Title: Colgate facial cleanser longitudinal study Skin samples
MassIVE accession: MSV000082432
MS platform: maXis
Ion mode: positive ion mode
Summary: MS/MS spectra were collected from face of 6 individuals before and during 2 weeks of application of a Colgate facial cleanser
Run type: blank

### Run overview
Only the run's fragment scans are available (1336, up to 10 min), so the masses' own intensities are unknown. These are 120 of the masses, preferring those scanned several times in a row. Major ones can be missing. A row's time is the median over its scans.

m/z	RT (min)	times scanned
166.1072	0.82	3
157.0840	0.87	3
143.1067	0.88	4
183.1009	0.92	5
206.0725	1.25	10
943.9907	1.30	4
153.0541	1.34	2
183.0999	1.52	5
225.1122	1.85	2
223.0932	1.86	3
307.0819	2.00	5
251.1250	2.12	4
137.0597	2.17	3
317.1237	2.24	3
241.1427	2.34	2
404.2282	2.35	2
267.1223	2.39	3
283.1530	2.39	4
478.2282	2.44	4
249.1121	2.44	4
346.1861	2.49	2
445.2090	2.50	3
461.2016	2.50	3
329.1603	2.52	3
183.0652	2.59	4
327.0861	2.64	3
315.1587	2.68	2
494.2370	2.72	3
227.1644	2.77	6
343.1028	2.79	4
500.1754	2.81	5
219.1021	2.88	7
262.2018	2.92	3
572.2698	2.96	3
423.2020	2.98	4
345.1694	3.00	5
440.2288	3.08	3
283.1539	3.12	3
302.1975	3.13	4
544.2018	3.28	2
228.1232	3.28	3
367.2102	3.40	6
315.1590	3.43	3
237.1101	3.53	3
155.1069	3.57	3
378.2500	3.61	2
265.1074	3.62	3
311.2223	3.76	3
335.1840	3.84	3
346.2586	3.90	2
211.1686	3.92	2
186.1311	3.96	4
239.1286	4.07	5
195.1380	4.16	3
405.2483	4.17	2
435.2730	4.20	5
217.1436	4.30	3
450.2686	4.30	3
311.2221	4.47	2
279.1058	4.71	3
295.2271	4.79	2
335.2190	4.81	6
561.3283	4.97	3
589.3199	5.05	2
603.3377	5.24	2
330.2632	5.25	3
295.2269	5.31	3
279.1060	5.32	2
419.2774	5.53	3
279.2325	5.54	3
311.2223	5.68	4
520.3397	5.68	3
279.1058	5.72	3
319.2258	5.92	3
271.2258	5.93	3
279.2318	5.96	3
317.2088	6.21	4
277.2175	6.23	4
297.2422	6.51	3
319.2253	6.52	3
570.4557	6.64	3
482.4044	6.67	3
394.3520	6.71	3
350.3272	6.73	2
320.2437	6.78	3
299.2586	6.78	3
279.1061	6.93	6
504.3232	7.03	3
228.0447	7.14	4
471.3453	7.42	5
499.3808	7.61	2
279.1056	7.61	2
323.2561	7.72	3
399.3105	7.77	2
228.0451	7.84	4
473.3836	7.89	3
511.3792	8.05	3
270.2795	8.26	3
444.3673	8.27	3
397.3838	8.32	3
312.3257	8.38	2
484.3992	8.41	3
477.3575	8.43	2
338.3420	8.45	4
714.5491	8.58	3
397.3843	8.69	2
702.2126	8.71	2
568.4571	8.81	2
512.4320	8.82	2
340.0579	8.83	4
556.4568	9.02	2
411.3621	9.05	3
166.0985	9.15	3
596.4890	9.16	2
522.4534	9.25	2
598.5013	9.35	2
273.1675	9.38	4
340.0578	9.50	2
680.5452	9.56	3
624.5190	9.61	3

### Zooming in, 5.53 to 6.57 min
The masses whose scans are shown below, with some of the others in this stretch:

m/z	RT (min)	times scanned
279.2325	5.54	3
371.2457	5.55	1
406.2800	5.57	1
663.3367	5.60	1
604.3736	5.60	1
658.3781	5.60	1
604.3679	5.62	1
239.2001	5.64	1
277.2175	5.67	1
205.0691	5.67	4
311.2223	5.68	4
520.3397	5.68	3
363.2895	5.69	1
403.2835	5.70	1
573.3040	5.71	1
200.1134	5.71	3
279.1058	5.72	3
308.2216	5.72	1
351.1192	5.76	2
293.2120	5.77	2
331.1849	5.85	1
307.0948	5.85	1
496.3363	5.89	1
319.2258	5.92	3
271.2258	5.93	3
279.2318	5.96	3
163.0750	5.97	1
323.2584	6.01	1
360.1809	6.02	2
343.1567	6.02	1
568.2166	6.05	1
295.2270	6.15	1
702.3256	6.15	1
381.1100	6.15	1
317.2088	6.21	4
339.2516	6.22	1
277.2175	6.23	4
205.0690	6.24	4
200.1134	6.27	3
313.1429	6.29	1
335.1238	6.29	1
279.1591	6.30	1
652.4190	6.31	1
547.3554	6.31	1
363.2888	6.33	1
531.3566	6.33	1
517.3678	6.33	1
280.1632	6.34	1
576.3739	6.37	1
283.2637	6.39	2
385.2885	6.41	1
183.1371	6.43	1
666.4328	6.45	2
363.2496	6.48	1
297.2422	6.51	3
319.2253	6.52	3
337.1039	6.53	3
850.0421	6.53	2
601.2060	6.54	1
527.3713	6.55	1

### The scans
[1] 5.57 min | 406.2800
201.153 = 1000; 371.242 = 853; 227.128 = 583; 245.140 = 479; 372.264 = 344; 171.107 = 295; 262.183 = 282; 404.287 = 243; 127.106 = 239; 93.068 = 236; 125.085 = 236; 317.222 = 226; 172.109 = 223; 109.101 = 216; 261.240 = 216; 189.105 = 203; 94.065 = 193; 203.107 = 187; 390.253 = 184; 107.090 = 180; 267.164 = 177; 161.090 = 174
Losses from the precursor: H2O + NH3 to 371.242. Small ions: 109.101 C8H13+. No confident formula. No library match.

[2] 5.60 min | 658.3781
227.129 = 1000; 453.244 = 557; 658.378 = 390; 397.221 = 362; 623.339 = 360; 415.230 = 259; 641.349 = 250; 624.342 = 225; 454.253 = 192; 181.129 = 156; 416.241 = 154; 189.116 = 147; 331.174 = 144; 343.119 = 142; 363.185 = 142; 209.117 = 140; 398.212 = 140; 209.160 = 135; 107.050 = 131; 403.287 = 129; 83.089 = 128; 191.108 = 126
Losses from the precursor: NH3 to 641.349, H2O + NH3 to 623.339. Small ions: 107.050 C7H7O+. No confident formula. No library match.

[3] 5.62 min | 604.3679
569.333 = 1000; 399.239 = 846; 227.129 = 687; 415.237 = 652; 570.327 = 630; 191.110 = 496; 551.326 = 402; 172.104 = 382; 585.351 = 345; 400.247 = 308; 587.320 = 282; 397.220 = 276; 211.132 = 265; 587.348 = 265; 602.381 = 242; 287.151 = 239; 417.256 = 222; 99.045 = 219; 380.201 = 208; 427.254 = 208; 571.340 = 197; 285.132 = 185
Tentative composition C30H54NO11+. This ion alone may not settle the call.
Peak assignments:
  570.327 = C29H48NO10+
  569.333 = C30H49O10+
  427.254 = C19H39O10+
  399.239 = C21H35O7+
  397.220 = C21H33O7+
  285.132 = C14H21O6+
  227.129 = C12H19O4+
  211.132 = C12H19O3+
  99.045 = C5H7O2+

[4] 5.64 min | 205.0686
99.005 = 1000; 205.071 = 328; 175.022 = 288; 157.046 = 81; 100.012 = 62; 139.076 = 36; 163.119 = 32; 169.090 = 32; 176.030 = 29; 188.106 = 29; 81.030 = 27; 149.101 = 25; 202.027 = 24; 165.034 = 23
Tentative composition C6H14NaO6+. This scan alone may not settle the call.
Peak assignments:
  175.022 = C4H8NaO6+
  157.046 = C5H10NaO4+
  99.005 = C2H4NaO3+

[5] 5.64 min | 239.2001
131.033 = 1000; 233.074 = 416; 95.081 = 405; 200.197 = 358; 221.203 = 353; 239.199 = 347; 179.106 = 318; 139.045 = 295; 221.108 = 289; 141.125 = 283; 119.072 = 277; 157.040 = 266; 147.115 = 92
Tentative composition C15H27O2+. This scan alone may not settle the call. Much of the strong signal is not assigned to this ion.

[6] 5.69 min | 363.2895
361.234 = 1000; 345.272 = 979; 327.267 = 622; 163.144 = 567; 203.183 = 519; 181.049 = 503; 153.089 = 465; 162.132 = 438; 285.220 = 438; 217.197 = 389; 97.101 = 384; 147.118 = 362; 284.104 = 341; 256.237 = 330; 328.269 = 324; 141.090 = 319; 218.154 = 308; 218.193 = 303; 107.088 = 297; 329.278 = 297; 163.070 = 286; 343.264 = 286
Losses from the precursor: 2 H2O to 327.267. Small ions: 97.101 C7H13+. No confident formula. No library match.

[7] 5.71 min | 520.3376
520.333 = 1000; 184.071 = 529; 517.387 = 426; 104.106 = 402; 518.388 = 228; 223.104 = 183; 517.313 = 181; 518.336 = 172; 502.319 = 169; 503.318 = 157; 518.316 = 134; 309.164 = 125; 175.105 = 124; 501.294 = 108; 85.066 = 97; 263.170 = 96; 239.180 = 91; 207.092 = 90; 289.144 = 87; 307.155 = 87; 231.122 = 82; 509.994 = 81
[M+H]+ of LPC 18:2, C26H50NO7P (rule-based lipid annotation). Double-bond position and branching are not determined.
Peak assignments:
  239.180 = C18H23+
  104.106 = C5H14NO+

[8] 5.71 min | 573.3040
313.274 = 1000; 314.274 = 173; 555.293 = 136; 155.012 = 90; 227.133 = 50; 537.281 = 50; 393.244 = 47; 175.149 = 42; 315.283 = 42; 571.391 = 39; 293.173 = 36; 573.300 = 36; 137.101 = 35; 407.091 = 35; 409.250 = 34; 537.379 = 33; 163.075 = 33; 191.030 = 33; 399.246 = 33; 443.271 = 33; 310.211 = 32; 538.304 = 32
A weak lead: LPI 16:0, C25H49O12P, [M+H]+.
Peak assignments:
  573.300 = C25H50O12P+ (precursor)
  555.293 = C25H48O11P+
  537.281 = C25H46O10P+
  313.274 = C19H37O3+
  175.149 = C13H19+

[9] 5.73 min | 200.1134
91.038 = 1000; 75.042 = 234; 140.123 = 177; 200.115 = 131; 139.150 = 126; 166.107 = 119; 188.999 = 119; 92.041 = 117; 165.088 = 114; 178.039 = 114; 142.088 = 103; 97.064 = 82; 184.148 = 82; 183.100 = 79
Tentative composition C6H18NO6+. This scan alone may not settle the call.

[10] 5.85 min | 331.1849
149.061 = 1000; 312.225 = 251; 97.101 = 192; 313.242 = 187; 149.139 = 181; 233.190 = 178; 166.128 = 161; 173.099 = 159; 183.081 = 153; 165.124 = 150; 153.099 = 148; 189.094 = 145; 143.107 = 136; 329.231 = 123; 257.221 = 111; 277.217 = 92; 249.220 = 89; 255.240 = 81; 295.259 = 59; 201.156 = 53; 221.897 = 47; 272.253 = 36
Tentative composition C18H28NaO4+. This ion alone may not settle the call.

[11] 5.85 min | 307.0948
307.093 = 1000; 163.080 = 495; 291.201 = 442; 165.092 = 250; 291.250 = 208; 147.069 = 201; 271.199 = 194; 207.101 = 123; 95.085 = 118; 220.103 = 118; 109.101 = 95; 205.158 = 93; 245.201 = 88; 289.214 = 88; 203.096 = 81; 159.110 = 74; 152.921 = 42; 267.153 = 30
Tentative composition C17H16NaO4+. This scan alone may not settle the call.

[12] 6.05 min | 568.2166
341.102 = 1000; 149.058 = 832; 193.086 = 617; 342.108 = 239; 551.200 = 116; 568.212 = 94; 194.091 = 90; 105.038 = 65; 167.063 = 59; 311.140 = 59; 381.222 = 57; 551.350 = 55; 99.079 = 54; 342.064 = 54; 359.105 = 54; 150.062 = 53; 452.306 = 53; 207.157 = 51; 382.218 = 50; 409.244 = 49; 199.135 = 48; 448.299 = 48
Ion C30H34NO10+, likely [M+NH4]+ of C30H30O10; structure open. Class: Benzene and substituted derivatives. This scan alone may not settle the call.
Structure candidates for C30H30O10 [M+NH4]+, most likely first:
  O=C(OCCOCCOC(=O)c1ccccc1C(=O)OCCOCCOC(=O)c1ccccc1)c1ccccc1 (in silico) 14%
  O=C(OCCOCCOC(=O)c1ccc(C(=O)OCCOCCOC(=O)c2ccccc2)cc1)c1ccccc1 (in silico) 5%
  other 81%
Peak assignments:
  568.212 = C30H34NO10+ (precursor)
  382.218 = C27H28NO+
  381.222 = C28H29O+
  341.102 = C19H17O6+
  311.140 = C23H19O+
  193.086 = C11H13O3+
  149.058 = C9H9O2+
  99.079 = C6H11O+

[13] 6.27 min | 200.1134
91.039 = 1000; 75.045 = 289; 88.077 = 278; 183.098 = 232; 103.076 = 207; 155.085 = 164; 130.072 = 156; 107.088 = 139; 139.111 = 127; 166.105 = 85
Tentative composition C6H18NO6+. This scan alone may not settle the call.

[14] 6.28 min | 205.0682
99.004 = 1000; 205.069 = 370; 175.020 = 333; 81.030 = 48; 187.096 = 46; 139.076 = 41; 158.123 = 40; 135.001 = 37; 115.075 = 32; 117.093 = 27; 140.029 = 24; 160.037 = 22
Tentative composition C6H14NaO6+. This ion alone may not settle the call.
Peak assignments:
  205.069 = C6H14NaO6+ (precursor)
  175.020 = C4H8NaO6+
  99.004 = C2H4NaO3+
  81.030 = C3H6NaO+

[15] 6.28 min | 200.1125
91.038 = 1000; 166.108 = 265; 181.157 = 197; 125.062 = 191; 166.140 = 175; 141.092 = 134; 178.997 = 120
Tentative composition C6H18NO6+.

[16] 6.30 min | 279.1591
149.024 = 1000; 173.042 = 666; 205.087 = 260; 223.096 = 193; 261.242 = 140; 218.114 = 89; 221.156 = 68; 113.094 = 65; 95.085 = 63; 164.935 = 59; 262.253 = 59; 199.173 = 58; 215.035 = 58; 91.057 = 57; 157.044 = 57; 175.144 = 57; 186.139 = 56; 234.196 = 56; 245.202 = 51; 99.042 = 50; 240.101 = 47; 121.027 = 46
Ion C16H23O4+, likely [M+H]+ of C16H22O4; structure open. Class: Benzene and substituted derivatives.
Structure candidates for C16H22O4 [M+H]+, most likely first:
  Dibutyl phthalate, CCCCOC(=O)c1ccccc1C(=O)OCCCC 15%
  Dibutyl terephthalate, CCCCOC(=O)c1ccc(C(=O)OCCCC)cc1 3%
  other 82%
Peak assignments:
  223.096 = C12H15O4+
  205.087 = C12H13O3+
  149.024 = C8H5O3+
  95.085 = C7H11+

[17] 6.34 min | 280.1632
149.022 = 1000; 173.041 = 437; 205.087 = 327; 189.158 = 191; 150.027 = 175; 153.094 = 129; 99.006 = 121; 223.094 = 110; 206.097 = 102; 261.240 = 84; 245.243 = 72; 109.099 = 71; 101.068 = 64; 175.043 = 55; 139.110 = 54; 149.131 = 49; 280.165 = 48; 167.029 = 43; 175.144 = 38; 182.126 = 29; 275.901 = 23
Tentative composition C16H23O4+. The selected precursor is its M+1 isotope peak.

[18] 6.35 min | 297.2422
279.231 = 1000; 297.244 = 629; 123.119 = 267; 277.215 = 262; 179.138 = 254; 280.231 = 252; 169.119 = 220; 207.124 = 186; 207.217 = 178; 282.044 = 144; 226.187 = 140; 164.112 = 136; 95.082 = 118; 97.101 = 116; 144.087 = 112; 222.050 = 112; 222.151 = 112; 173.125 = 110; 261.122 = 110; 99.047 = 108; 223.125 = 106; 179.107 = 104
Composition C18H33O3+; not identified further. Much of the strong signal is not assigned to this ion.

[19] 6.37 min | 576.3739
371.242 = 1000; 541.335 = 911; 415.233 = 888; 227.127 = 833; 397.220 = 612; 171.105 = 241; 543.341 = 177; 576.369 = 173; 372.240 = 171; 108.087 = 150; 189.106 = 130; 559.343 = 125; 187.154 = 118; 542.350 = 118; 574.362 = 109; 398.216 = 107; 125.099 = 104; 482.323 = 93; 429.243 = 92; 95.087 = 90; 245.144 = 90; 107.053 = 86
Composition C29H54NO10+; not identified further. Class: Glycerolipids.
Peak assignments:
  576.369 = C29H54NO10+ (precursor)
  559.343 = C29H51O10+
  541.335 = C29H49O9+
  415.233 = C21H35O8+
  372.240 = C19H34NO6+
  371.242 = C20H35O6+
  227.127 = C12H19O4+

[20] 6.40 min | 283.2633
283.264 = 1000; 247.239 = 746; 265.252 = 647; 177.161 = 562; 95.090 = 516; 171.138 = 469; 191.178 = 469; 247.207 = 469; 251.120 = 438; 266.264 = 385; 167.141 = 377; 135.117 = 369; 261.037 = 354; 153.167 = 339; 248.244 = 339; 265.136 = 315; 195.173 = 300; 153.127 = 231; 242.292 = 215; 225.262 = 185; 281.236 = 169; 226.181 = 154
Ion C18H35O2+, likely [M+H]+ of C18H34O2; structure open.

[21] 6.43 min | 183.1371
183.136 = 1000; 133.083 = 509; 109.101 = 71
Tentative composition C11H19O2+. May be an in-source fragment.

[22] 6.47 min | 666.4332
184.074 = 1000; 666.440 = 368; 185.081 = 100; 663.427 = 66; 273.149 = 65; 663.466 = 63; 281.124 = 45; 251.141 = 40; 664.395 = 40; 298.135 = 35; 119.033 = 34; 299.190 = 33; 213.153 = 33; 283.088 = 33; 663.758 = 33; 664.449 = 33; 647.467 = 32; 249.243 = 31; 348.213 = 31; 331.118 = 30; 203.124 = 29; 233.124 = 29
Tentative composition C33H65NO10P+. Class: Glycerophospholipids.
Peak assignments:
  666.440 = C33H65NO10P+ (precursor)
  273.149 = C17H21O3+
  185.081 = C9H13O4+

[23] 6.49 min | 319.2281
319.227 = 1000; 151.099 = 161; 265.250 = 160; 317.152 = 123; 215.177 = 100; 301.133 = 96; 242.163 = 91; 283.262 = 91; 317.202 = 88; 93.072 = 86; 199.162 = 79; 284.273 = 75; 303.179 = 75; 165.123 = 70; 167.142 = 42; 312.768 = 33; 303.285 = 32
Tentative composition C20H31O3+. This scan alone may not settle the call.

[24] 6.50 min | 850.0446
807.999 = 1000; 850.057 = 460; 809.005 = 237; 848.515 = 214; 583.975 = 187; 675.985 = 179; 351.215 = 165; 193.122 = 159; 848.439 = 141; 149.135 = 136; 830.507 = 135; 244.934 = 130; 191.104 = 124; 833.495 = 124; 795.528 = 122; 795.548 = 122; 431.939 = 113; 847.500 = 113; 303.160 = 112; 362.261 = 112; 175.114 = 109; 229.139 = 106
Losses from the precursor: C3H6 to 807.999. No confident formula. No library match.

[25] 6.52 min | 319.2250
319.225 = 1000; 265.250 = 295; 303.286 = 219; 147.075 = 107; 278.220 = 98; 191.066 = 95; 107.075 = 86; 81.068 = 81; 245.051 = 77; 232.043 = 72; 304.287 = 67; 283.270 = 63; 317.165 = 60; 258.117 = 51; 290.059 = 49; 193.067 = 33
Tentative composition C20H31O3+. This scan alone may not settle the call.

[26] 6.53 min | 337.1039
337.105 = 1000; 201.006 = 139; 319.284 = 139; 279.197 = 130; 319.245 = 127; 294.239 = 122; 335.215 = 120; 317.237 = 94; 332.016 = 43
Composition C18H18NaO5+; not identified further. This ion alone may not settle the call.

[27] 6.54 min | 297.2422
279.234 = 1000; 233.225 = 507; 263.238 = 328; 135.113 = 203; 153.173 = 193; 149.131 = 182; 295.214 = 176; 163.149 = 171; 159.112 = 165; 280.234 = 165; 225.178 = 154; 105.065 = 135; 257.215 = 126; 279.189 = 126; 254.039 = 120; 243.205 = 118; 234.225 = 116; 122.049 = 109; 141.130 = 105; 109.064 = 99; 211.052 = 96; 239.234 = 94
Losses from the precursor: CH2O2 + H2O to 233.225. Small ions: 163.149 C12H19+. No confident formula. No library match.

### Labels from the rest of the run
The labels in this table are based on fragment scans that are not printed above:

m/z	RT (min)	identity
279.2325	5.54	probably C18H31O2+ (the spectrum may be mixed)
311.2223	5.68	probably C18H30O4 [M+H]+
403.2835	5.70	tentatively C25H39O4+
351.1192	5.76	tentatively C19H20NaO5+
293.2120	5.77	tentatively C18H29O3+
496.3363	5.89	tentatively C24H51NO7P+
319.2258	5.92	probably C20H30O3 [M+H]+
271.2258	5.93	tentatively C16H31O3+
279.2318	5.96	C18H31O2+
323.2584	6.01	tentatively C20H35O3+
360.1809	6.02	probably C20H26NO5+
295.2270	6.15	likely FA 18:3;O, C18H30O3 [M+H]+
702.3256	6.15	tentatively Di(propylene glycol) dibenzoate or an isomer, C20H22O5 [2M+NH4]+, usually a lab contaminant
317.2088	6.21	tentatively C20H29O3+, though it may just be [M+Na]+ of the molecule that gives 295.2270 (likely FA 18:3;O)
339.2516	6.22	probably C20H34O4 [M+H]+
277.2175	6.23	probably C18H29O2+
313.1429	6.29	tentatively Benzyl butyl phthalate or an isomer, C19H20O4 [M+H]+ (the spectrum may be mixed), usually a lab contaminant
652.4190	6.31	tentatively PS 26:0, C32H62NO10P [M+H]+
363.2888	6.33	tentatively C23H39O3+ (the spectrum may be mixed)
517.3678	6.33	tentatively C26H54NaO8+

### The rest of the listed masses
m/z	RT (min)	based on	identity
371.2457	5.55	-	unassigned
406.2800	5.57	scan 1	unassigned
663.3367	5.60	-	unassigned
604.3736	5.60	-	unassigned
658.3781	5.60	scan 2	unassigned
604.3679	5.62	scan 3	tentatively C30H54NO11+
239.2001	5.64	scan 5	tentatively C15H27O2+ (the spectrum may be mixed)
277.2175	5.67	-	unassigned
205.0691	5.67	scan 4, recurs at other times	tentatively C6H14NaO6+ (perhaps background, or a peak's tail)
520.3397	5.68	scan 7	LPC 18:2, C26H50NO7P [M+H]+
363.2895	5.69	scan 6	unassigned
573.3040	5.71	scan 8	tentatively LPI 16:0, C25H49O12P [M+H]+
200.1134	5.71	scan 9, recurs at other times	tentatively C6H18NO6+ (perhaps background, or a peak's tail)
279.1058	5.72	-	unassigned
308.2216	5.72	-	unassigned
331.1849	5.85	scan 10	tentatively C18H28NaO4+
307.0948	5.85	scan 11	tentatively C17H16NaO4+
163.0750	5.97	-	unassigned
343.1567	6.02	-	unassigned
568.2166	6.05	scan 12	probably C30H30O10 [M+NH4]+
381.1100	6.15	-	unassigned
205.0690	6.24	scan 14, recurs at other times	tentatively C6H14NaO6+ (perhaps background, or a peak's tail)
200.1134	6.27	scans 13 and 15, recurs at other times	tentatively C6H18NO6+ (perhaps background, or a peak's tail)
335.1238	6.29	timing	probably [M+Na]+ of the molecule that gives 313.1429 (tentatively Benzyl butyl phthalate or an isomer), usually a lab contaminant
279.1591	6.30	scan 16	probably C16H22O4 [M+H]+
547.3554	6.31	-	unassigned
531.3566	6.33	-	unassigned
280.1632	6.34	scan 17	perhaps an isotope peak of C16H23O4+
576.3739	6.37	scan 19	C29H54NO10+
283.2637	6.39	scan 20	probably C18H34O2 [M+H]+
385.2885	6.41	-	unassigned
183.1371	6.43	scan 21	tentatively C11H19O2+
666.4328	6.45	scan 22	tentatively C33H65NO10P+
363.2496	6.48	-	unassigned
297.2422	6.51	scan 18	probably C18H33O3+ (the spectrum may be mixed)
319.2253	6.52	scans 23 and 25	tentatively C20H31O3+
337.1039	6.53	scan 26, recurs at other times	probably C18H18NaO5+ (perhaps background, or a peak's tail)
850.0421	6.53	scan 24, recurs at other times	unassigned (perhaps background, or a peak's tail)
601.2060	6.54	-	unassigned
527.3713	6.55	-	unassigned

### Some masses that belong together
- At 6.29 min, 2 masses probably come from one molecule, tentatively Benzyl butyl phthalate or an isomer (C19H20O4), usually a lab contaminant: 313.1429 [M+H]+ and 335.1238 [M+Na]+.